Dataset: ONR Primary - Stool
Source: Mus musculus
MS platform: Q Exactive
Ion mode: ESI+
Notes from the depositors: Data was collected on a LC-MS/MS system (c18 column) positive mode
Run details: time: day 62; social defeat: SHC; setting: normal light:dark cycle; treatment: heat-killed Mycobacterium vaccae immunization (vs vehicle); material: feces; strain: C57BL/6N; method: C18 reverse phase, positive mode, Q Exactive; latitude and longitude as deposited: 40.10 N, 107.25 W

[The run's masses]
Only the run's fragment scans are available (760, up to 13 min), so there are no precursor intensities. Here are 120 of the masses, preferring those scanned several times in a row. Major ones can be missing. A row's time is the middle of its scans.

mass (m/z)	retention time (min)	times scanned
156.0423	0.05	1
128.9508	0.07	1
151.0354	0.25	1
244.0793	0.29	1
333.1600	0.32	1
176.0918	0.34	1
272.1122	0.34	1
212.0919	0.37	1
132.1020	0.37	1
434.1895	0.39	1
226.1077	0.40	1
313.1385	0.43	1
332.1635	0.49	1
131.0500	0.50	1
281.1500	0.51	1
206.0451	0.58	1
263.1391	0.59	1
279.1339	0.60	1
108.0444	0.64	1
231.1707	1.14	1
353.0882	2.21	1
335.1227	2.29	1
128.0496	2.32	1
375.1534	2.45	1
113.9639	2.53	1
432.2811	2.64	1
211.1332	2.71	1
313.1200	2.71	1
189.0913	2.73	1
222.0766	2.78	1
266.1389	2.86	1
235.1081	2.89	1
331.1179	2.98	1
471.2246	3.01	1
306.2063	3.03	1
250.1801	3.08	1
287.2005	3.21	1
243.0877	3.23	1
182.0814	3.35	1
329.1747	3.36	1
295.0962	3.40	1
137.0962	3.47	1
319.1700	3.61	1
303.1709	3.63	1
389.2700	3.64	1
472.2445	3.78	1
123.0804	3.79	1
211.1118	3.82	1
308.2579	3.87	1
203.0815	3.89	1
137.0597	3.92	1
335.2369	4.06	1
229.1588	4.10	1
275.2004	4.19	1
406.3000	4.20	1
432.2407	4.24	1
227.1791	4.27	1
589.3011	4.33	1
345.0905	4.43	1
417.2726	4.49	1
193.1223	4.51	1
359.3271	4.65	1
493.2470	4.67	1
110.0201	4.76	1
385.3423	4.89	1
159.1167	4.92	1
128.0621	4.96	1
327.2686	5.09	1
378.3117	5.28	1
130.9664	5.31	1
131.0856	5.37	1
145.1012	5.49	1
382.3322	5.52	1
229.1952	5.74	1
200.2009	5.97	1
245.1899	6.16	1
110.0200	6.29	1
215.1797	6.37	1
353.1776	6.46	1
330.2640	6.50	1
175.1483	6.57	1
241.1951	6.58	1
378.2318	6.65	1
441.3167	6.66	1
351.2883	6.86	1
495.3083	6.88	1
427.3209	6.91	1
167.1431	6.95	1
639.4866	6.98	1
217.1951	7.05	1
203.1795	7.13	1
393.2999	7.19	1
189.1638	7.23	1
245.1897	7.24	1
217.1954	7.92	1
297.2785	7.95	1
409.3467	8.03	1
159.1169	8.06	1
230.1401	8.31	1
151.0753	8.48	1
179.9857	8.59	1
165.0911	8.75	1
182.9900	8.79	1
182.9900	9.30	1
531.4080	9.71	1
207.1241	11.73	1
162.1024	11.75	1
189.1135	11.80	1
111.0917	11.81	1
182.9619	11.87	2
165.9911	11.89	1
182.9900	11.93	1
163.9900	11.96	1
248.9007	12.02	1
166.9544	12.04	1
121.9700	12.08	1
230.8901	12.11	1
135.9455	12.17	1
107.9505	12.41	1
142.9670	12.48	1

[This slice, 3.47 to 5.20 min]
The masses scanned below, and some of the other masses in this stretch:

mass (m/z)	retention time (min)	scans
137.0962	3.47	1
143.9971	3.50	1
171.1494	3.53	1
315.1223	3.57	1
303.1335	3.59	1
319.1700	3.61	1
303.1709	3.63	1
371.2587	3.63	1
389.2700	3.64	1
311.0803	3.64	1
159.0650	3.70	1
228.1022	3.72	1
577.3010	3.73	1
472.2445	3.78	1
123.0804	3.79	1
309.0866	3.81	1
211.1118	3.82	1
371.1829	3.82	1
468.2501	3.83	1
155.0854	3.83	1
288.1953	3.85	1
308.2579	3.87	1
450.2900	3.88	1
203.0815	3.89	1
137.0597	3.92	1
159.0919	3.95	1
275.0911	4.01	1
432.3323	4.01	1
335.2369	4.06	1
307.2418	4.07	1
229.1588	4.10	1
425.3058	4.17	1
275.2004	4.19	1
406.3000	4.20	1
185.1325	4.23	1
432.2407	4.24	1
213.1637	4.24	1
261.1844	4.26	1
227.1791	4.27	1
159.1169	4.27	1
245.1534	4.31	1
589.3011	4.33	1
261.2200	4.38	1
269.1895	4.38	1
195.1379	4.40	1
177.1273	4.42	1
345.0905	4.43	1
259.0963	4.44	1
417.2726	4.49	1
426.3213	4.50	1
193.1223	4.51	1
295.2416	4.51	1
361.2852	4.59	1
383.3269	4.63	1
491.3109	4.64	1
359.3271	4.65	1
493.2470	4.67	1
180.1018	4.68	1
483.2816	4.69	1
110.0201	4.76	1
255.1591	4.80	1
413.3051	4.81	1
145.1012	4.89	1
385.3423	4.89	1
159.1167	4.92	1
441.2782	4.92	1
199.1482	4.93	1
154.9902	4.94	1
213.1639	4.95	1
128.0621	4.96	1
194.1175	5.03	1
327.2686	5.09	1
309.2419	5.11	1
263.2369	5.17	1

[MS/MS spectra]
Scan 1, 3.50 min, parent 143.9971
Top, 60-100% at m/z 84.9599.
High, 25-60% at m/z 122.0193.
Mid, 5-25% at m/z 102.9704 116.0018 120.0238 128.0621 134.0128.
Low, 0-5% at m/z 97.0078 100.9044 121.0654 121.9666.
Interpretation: Reads as inorganic or metal-containing ion. This scan alone may not settle the call.

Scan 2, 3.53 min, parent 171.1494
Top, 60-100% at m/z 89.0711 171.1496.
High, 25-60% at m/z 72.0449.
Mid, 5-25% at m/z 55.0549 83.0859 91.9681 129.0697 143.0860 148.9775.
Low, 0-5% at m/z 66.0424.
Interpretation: Likely formula C9H18N2O ([M+H]+, ion C9H19N2O+).
Peak formulas, by exact mass:
- 171.1496 precursor
- 89.0711 C3H9N2O+ loss of C6H10
- 83.0859 C6H11+ loss of C3H8N2O
- 72.0449 C3H6NO+ loss of C6H13N
- 55.0549 C4H7+
Possible structures for C9H18N2O [M+H]+ (probability):
- 27% 3-Cyclohexyl-1,1-dimethylurea, CN(C)C(=O)NC1CCCCC1
- 73% not listed

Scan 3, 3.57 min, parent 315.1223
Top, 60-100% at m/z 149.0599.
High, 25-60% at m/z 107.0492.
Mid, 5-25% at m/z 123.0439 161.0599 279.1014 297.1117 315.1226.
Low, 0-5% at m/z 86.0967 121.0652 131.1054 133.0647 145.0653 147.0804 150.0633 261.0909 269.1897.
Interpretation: Likely formula C18H18O5 ([M+H]+, ion C18H19O5+). Class: Furanoid lignans.
Peak formulas, by exact mass:
- 315.1226 precursor
- 297.1117 C18H17O4+ loss of H2O
- 279.1014 C18H15O3+ loss of 2 H2O
- 161.0599 C10H9O2+
- 149.0599 C9H9O2+
- 123.0439 C7H7O2+
- 121.0652 C8H9O+
- 107.0492 C7H7O+
Possible structures for C18H18O5 [M+H]+ (probability):
- 23% 4-Hydroxyenterolactone, O=C1OCC(Cc2cccc(O)c2)C1Cc1ccc(O)c(O)c1
- 20% 4'-Hydroxyenterolactone, O=C1OCC(Cc2ccc(O)c(O)c2)C1Cc1cccc(O)c1
- 6% 5-Hydroxyenterolactone, O=C1OCC(Cc2cccc(O)c2)C1Cc1cc(O)cc(O)c1
- 5% 2'-Hydroxyenterolactone, O=C1OCC(Cc2cccc(O)c2O)C1Cc1cccc(O)c1
- 46% not listed

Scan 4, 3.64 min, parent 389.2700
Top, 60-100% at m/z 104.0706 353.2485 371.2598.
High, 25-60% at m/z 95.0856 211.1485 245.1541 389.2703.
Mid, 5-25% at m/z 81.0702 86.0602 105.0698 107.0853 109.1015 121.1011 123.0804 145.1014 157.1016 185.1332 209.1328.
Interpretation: Ion formula probably C24H37O4+. Class: Steroids and steroid derivatives.
Peak formulas, by exact mass:
- 389.2703 precursor
- 371.2598 C24H35O3+ loss of H2O
- 353.2485 C24H33O2+ loss of 2 H2O
- 245.1541 C16H21O2+
- 211.1485 C16H19+
- 209.1328 C16H17+
- 185.1332 C14H17+
- 157.1016 C12H13+
- 145.1014 C11H13+
- 123.0804 C8H11O+
- 121.1011 C9H13+
- 109.1015 C8H13+
- 107.0853 C8H11+
- 105.0698 C8H9+
- 95.0856 C7H11+
- 81.0702 C6H9+

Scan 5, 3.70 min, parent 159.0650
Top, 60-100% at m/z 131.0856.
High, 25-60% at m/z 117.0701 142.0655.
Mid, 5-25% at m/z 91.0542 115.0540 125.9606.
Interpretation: Ion formula probably C7H11O4+. This scan alone may not settle the call.

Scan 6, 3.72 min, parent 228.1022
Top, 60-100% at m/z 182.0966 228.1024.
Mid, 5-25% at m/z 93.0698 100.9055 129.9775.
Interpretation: Likely formula C14H13NO2 ([M+H]+, ion C14H14NO2+).
Peak formulas, by exact mass:
- 228.1024 precursor
- 182.0966 C13H12N+ loss of CH2O2
- 93.0698 C7H9+

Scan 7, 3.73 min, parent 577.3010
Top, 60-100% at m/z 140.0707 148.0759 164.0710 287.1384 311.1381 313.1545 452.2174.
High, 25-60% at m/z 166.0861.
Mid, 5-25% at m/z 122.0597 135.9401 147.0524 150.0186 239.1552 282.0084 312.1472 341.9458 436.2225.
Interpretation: Ion formula probably C32H41N4O6+.
Peak formulas, by exact mass:
- 452.2174 C25H30N3O5+
- 436.2225 C25H30N3O4+
- 313.1545 C18H21N2O3+
- 312.1472 C18H20N2O3+•
- 287.1384 C16H19N2O3+
- 239.1552 C16H19N2+
- 166.0861 C9H12NO2+
- 164.0710 C9H10NO2+
- 150.0186 C7H4NO3+
- 148.0759 C9H10NO+
- 140.0707 C7H10NO2+
- 122.0597 C7H8NO+

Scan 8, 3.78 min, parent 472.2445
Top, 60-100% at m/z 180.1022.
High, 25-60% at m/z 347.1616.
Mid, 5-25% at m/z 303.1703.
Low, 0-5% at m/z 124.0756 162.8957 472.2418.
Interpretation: Formula candidates: C25H34N3O6+ 0.41. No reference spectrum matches.

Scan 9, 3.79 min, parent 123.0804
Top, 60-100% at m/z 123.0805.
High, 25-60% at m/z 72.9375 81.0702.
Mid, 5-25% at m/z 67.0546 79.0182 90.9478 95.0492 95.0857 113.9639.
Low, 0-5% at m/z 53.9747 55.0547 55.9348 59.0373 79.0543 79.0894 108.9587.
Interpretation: Likely formula C8H10O ([M+H]+, ion C8H11O+).

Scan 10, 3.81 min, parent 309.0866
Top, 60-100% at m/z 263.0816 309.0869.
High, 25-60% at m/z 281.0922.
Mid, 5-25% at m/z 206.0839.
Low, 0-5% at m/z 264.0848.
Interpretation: [M+H]+ of C17H12N2O4, probably Flazin, O=C(O)c1cc2c([nH]c3ccccc32)c(-c2ccc(CO)o2)n1.
Peak formulas, by exact mass:
- 309.0869 precursor
- 281.0922 C16H13N2O3+ loss of CO
- 263.0816 C16H11N2O2+ loss of CH2O2
Possible structures for C17H12N2O4 [M+H]+ (probability):
- 75% Flazin, O=C(O)c1cc2c([nH]c3ccccc32)c(-c2ccc(CO)o2)n1
- 25% not listed

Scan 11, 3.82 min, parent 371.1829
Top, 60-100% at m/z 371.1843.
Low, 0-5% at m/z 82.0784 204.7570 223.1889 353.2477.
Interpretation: Ion formula probably C20H28NaO5+. This scan alone may not settle the call.

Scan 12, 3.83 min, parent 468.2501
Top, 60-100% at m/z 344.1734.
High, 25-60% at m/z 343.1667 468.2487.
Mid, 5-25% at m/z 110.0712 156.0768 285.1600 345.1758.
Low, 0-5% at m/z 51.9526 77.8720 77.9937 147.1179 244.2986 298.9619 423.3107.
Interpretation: By mass alone: 156.0768 C6H10N3O2+, 110.0712 C5H8N3+. Formula candidates: C26H34N3O5+ 0.10. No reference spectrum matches.

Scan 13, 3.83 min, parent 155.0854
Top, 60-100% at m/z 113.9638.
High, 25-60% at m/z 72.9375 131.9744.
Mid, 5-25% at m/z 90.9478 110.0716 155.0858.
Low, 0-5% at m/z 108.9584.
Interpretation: Ion formula probably C12H11+. May be an in-source fragment. Some main peaks are unassigned, so the spectrum may be mixed.

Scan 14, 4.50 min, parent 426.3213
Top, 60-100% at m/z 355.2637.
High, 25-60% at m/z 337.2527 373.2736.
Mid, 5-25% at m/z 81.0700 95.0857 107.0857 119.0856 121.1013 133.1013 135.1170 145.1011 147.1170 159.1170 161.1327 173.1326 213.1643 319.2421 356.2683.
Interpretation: [M+NH4]+ of C24H40O5, probably Muricholic acid, CC(CCC(=O)O)C1CCC2C3C(O)C(O)C4CC(O)CCC4(C)C3CCC12C. Class: Steroids and steroid derivatives.
Peak formulas, by exact mass:
- 373.2736 C24H37O3+ loss of 2 H2O + NH3
- 355.2637 C24H35O2+
- 337.2527 C24H33O+
- 213.1643 C16H21+
- 173.1326 C13H17+
- 161.1327 C12H17+
- 159.1170 C12H15+
- 147.1170 C11H15+
- 145.1011 C11H13+
- 135.1170 C10H15+
- 133.1013 C10H13+
- 121.1013 C9H13+
- 119.0856 C9H11+
- 107.0857 C8H11+
- 95.0857 C7H11+
- 81.0700 C6H9+
Possible structures for C24H40O5 [M+NH4]+ (probability):
- 73% Muricholic acid, CC(CCC(=O)O)C1CCC2C3C(O)C(O)C4CC(O)CCC4(C)C3CCC12C
- 5% CC(CCC(=O)O)C1CCC2C3C(O)CC4CC(O)CCC4(C)C3C(O)CC12C
- 22% not listed

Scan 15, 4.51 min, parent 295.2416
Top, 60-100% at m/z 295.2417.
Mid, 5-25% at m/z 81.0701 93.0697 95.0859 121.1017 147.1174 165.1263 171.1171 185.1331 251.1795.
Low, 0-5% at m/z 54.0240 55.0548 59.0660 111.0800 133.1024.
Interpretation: Ion formula probably C22H31+. This scan alone may not settle the call.
Peak formulas, by exact mass:
- 295.2417 precursor
- 251.1795 C19H23+ loss of C3H8
- 185.1331 C14H17+
- 171.1171 C13H15+
- 147.1174 C11H15+
- 133.1024 C10H13+
- 121.1017 C9H13+
- 95.0859 C7H11+
- 93.0697 C7H9+
- 81.0701 C6H9+
- 55.0548 C4H7+

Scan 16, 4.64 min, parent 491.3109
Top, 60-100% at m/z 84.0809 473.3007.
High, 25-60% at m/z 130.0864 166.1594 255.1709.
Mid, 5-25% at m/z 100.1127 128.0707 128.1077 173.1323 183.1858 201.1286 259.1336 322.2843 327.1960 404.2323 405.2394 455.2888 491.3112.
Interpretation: Ion formula probably C27H43N2O6+. This scan alone may not settle the call.
Peak formulas, by exact mass:
- 491.3112 precursor
- 473.3007 C27H41N2O5+ loss of H2O
- 405.2394 C22H33N2O5+ loss of C5H10O
- 327.1960 C21H27O3+
- 259.1336 C16H19O3+
- 255.1709 C13H23N2O3+
- 201.1286 C14H17O+
- 183.1858 C11H23N2+
- 173.1323 C13H17+
- 166.1594 C11H20N+
- 130.0864 C6H12NO2+
- 128.1077 C7H14NO+
- 128.0707 C6H10NO2+
- 100.1127 C6H14N+
- 84.0809 C5H10N+

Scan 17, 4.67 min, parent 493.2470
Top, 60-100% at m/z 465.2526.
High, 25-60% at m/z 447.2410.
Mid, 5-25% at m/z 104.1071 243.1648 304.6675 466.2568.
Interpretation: Mass differences fit CO to 465.2526, CH2O2 to 447.2410. By mass alone: 104.1071 C5H14NO+. No formula scored well. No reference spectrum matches.

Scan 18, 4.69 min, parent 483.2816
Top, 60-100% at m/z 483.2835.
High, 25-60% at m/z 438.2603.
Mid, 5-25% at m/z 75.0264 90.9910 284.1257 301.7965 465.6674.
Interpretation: Ion formula probably C26H40N2NaO5+. Another ion of the same compound would help confirm this.

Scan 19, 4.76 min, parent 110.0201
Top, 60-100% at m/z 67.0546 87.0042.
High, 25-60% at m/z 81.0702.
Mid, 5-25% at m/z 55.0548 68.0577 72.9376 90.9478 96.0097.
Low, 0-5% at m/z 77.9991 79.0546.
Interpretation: Reads as inorganic or metal-containing ion. This scan alone may not settle the call.

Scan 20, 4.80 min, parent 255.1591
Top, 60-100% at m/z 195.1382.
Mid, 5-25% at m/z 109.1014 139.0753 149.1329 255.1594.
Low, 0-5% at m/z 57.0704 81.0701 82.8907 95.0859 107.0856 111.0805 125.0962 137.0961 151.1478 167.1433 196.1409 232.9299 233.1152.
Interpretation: Likely formula C14H22O4 ([M+H]+, ion C14H23O4+).
Peak formulas, by exact mass:
- 255.1594 precursor
- 195.1382 C12H19O2+ loss of C2H4O2
- 167.1433 C11H19O+ loss of C3H4O3
- 151.1478 C11H19+
- 149.1329 C11H17+
- 139.0753 C8H11O2+
- 109.1014 C8H13+
- 95.0859 C7H11+
- 57.0704 C4H9+

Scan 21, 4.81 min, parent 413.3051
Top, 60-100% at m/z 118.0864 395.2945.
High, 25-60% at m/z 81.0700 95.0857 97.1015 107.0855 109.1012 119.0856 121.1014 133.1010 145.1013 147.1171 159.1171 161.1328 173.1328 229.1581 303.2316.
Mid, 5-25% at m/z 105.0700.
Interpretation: Composition C27H41O3+; not identified further. Class: Steroids and steroid derivatives.
Peak formulas, by exact mass:
- 395.2945 C27H39O2+ loss of H2O
- 303.2316 C20H31O2+
- 229.1581 C16H21O+
- 173.1328 C13H17+
- 161.1328 C12H17+
- 159.1171 C12H15+
- 147.1171 C11H15+
- 145.1013 C11H13+
- 133.1010 C10H13+
- 121.1014 C9H13+
- 119.0856 C9H11+
- 109.1012 C8H13+
- 107.0855 C8H11+
- 105.0700 C8H9+
- 97.1015 C7H13+
- 95.0857 C7H11+
- 81.0700 C6H9+
Possible structures for C27H40O3 [M+H]+ (probability):
- 10% Calcipotriol, C=C1C(=CC=C2CCCC3(C)C2CCC3C(C)C=CC(O)C2CC2)CC(O)CC1O
- 90% not listed

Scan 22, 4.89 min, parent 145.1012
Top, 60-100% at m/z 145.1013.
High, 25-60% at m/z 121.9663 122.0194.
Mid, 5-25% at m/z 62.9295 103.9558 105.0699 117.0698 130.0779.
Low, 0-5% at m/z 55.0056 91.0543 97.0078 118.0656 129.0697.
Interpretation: Composition C11H13+; not identified further. This scan alone may not settle the call.

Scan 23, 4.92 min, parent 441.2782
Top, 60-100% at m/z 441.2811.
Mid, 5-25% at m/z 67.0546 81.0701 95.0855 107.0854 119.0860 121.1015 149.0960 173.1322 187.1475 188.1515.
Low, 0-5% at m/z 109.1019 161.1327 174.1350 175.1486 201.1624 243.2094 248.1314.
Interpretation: By mass alone: 174.1350 C6H16N5O+, 173.1322 C13H17+, 161.1327 C12H17+, 149.0960 C10H13O+, 121.1015 C9H13+, 119.0860 C9H11+, 107.0854 C8H11+, 95.0855 C7H11+, 81.0701 C6H9+, 67.0546 C5H7+. Formula candidates: C23H41N2O4S+ 0.33. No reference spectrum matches.

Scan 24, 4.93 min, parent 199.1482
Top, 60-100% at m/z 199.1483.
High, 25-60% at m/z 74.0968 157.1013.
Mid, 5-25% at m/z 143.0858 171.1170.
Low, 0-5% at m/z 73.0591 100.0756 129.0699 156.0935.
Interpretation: Composition C15H19+; not identified further. May be an in-source fragment.
Peak formulas, by exact mass:
- 199.1483 precursor
- 171.1170 C13H15+ loss of C2H4
- 157.1013 C12H13+ loss of C3H6
- 143.0858 C11H11+ loss of C4H8
- 129.0699 C10H9+ loss of C5H10

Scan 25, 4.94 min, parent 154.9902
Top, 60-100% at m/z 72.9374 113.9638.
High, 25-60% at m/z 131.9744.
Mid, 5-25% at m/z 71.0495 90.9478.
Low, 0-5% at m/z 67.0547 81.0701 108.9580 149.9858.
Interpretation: Reads as inorganic or metal-containing ion.

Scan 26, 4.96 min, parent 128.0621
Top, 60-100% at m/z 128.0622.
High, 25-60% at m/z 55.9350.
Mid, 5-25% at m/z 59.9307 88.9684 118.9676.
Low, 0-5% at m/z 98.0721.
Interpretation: Reads as inorganic or metal-containing ion.

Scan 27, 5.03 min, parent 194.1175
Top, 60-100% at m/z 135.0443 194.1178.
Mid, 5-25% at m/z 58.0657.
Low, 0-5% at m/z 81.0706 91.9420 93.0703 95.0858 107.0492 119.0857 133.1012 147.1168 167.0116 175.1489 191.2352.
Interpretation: Tentatively (4-carboxyphenyl)methyl-trimethylazanium, C[N+](C)(C)Cc1ccc(C(=O)O)cc1 (C11H16NO2, [M]+).
Peak formulas, by exact mass:
- 194.1178 precursor
- 135.0443 C8H7O2+ loss of C3H9N
- 133.1012 C10H13+ loss of CH3NO2
- 119.0857 C9H11+ loss of C2H5NO2
- 107.0492 C7H7O+ loss of C4H9NO
- 81.0706 C6H9+
- 58.0657 C3H8N+
Possible structures for C11H16NO2 [M]+ (probability):
- 56% (4-carboxyphenyl)methyl-trimethylazanium, C[N+](C)(C)Cc1ccc(C(=O)O)cc1
- 6% (3-carboxyphenyl)methyl-trimethylazanium, C[N+](C)(C)Cc1cccc(C(=O)O)c1
- 38% not listed

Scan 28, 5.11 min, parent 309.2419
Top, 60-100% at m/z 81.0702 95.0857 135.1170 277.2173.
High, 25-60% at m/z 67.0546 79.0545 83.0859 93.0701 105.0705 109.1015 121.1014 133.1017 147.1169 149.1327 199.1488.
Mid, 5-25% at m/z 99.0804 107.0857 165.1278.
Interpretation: A weak lead: FA 18:3;O methyl ester, C19H32O3, [M+H]+.
Peak formulas, by exact mass:
- 277.2173 C18H29O2+ loss of CH4O
- 165.1278 C11H17O+
- 149.1327 C11H17+
- 147.1169 C11H15+
- 135.1170 C10H15+
- 133.1017 C10H13+
- 121.1014 C9H13+
- 109.1015 C8H13+
- 107.0857 C8H11+
- 105.0705 C8H9+
- 99.0804 C6H11O+
- 95.0857 C7H11+
- 93.0701 C7H9+
- 83.0859 C6H11+
- 81.0702 C6H9+
- 79.0545 C6H7+
- 67.0546 C5H7+

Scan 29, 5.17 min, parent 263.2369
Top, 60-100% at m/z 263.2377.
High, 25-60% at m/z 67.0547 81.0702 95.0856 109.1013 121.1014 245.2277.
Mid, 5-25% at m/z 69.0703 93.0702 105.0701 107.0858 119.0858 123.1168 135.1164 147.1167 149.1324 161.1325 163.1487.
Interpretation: Composition C18H31O+; not identified further. Class: Fatty Acyls.
Peak formulas, by exact mass:
- 263.2377 precursor
- 245.2277 C18H29+ loss of H2O
- 163.1487 C12H19+
- 161.1325 C12H17+
- 149.1324 C11H17+
- 147.1167 C11H15+
- 135.1164 C10H15+
- 123.1168 C9H15+
- 121.1014 C9H13+
- 119.0858 C9H11+
- 109.1013 C8H13+
- 107.0858 C8H11+
- 105.0701 C8H9+
- 95.0856 C7H11+
- 93.0702 C7H9+
- 81.0702 C6H9+
- 69.0703 C5H9+
- 67.0547 C5H7+

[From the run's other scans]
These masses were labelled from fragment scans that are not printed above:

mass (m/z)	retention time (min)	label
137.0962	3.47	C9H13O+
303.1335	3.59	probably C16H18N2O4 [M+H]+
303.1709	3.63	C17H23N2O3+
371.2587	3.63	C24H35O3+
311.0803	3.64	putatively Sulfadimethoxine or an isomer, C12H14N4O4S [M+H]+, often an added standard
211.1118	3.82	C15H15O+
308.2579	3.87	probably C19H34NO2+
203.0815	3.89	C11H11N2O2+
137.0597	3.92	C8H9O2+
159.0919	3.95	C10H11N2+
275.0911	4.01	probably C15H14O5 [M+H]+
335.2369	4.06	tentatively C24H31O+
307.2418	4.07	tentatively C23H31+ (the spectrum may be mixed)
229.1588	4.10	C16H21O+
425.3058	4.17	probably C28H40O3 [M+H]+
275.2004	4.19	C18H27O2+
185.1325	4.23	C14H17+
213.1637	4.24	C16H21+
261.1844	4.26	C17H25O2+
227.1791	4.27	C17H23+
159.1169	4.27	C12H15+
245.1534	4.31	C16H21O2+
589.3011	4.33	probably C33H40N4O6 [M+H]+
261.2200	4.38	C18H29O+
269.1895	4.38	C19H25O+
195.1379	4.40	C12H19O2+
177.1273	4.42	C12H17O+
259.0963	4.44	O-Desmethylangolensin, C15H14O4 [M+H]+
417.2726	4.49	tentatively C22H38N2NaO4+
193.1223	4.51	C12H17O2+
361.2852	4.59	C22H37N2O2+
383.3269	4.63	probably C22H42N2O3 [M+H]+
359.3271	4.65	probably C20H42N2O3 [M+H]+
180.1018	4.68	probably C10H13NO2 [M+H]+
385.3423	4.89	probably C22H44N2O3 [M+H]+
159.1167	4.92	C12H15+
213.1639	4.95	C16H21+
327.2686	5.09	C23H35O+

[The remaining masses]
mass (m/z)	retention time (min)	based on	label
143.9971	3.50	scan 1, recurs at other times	probably an inorganic or metal-containing ion (perhaps background, or a peak's tail)
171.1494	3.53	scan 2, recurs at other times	probably C9H18N2O [M+H]+ (perhaps background, or a peak's tail)
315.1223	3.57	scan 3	probably C18H18O5 [M+H]+
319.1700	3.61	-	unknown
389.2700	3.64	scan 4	tentatively C24H37O4+
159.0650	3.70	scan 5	tentatively C7H11O4+
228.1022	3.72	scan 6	probably C14H13NO2 [M+H]+
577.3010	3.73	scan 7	tentatively C32H41N4O6+
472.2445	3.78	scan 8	unknown
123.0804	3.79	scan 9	probably C8H10O [M+H]+
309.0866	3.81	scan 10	likely Flazin, C17H12N2O4 [M+H]+
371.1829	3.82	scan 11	tentatively C20H28NaO5+
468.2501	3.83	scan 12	unknown
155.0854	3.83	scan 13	tentatively C12H11+ (the spectrum may be mixed)
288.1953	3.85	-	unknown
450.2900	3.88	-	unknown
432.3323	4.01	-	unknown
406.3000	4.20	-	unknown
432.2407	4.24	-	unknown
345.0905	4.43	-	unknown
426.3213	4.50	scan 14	likely Muricholic acid, C24H40O5 [M+NH4]+
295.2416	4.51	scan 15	tentatively C22H31+
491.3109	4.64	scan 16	tentatively C27H43N2O6+
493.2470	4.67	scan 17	unknown
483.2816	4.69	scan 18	tentatively C26H40N2NaO5+
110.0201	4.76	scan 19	probably an inorganic or metal-containing ion
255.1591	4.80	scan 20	probably C14H22O4 [M+H]+
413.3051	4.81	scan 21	C27H41O3+
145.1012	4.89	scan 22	probably C11H13+
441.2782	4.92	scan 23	unknown
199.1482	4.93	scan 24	C15H19+
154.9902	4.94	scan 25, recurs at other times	probably an inorganic or metal-containing ion (perhaps background, or a peak's tail)
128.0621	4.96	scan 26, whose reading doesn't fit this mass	unknown
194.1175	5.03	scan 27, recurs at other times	tentatively (4-carboxyphenyl)methyl-trimethylazanium, C11H16NO2 [M]+, usually a lab contaminant (perhaps background, or a peak's tail)
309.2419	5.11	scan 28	tentatively FA 18:3;O methyl ester, C19H32O3 [M+H]+
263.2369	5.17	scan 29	C18H31O+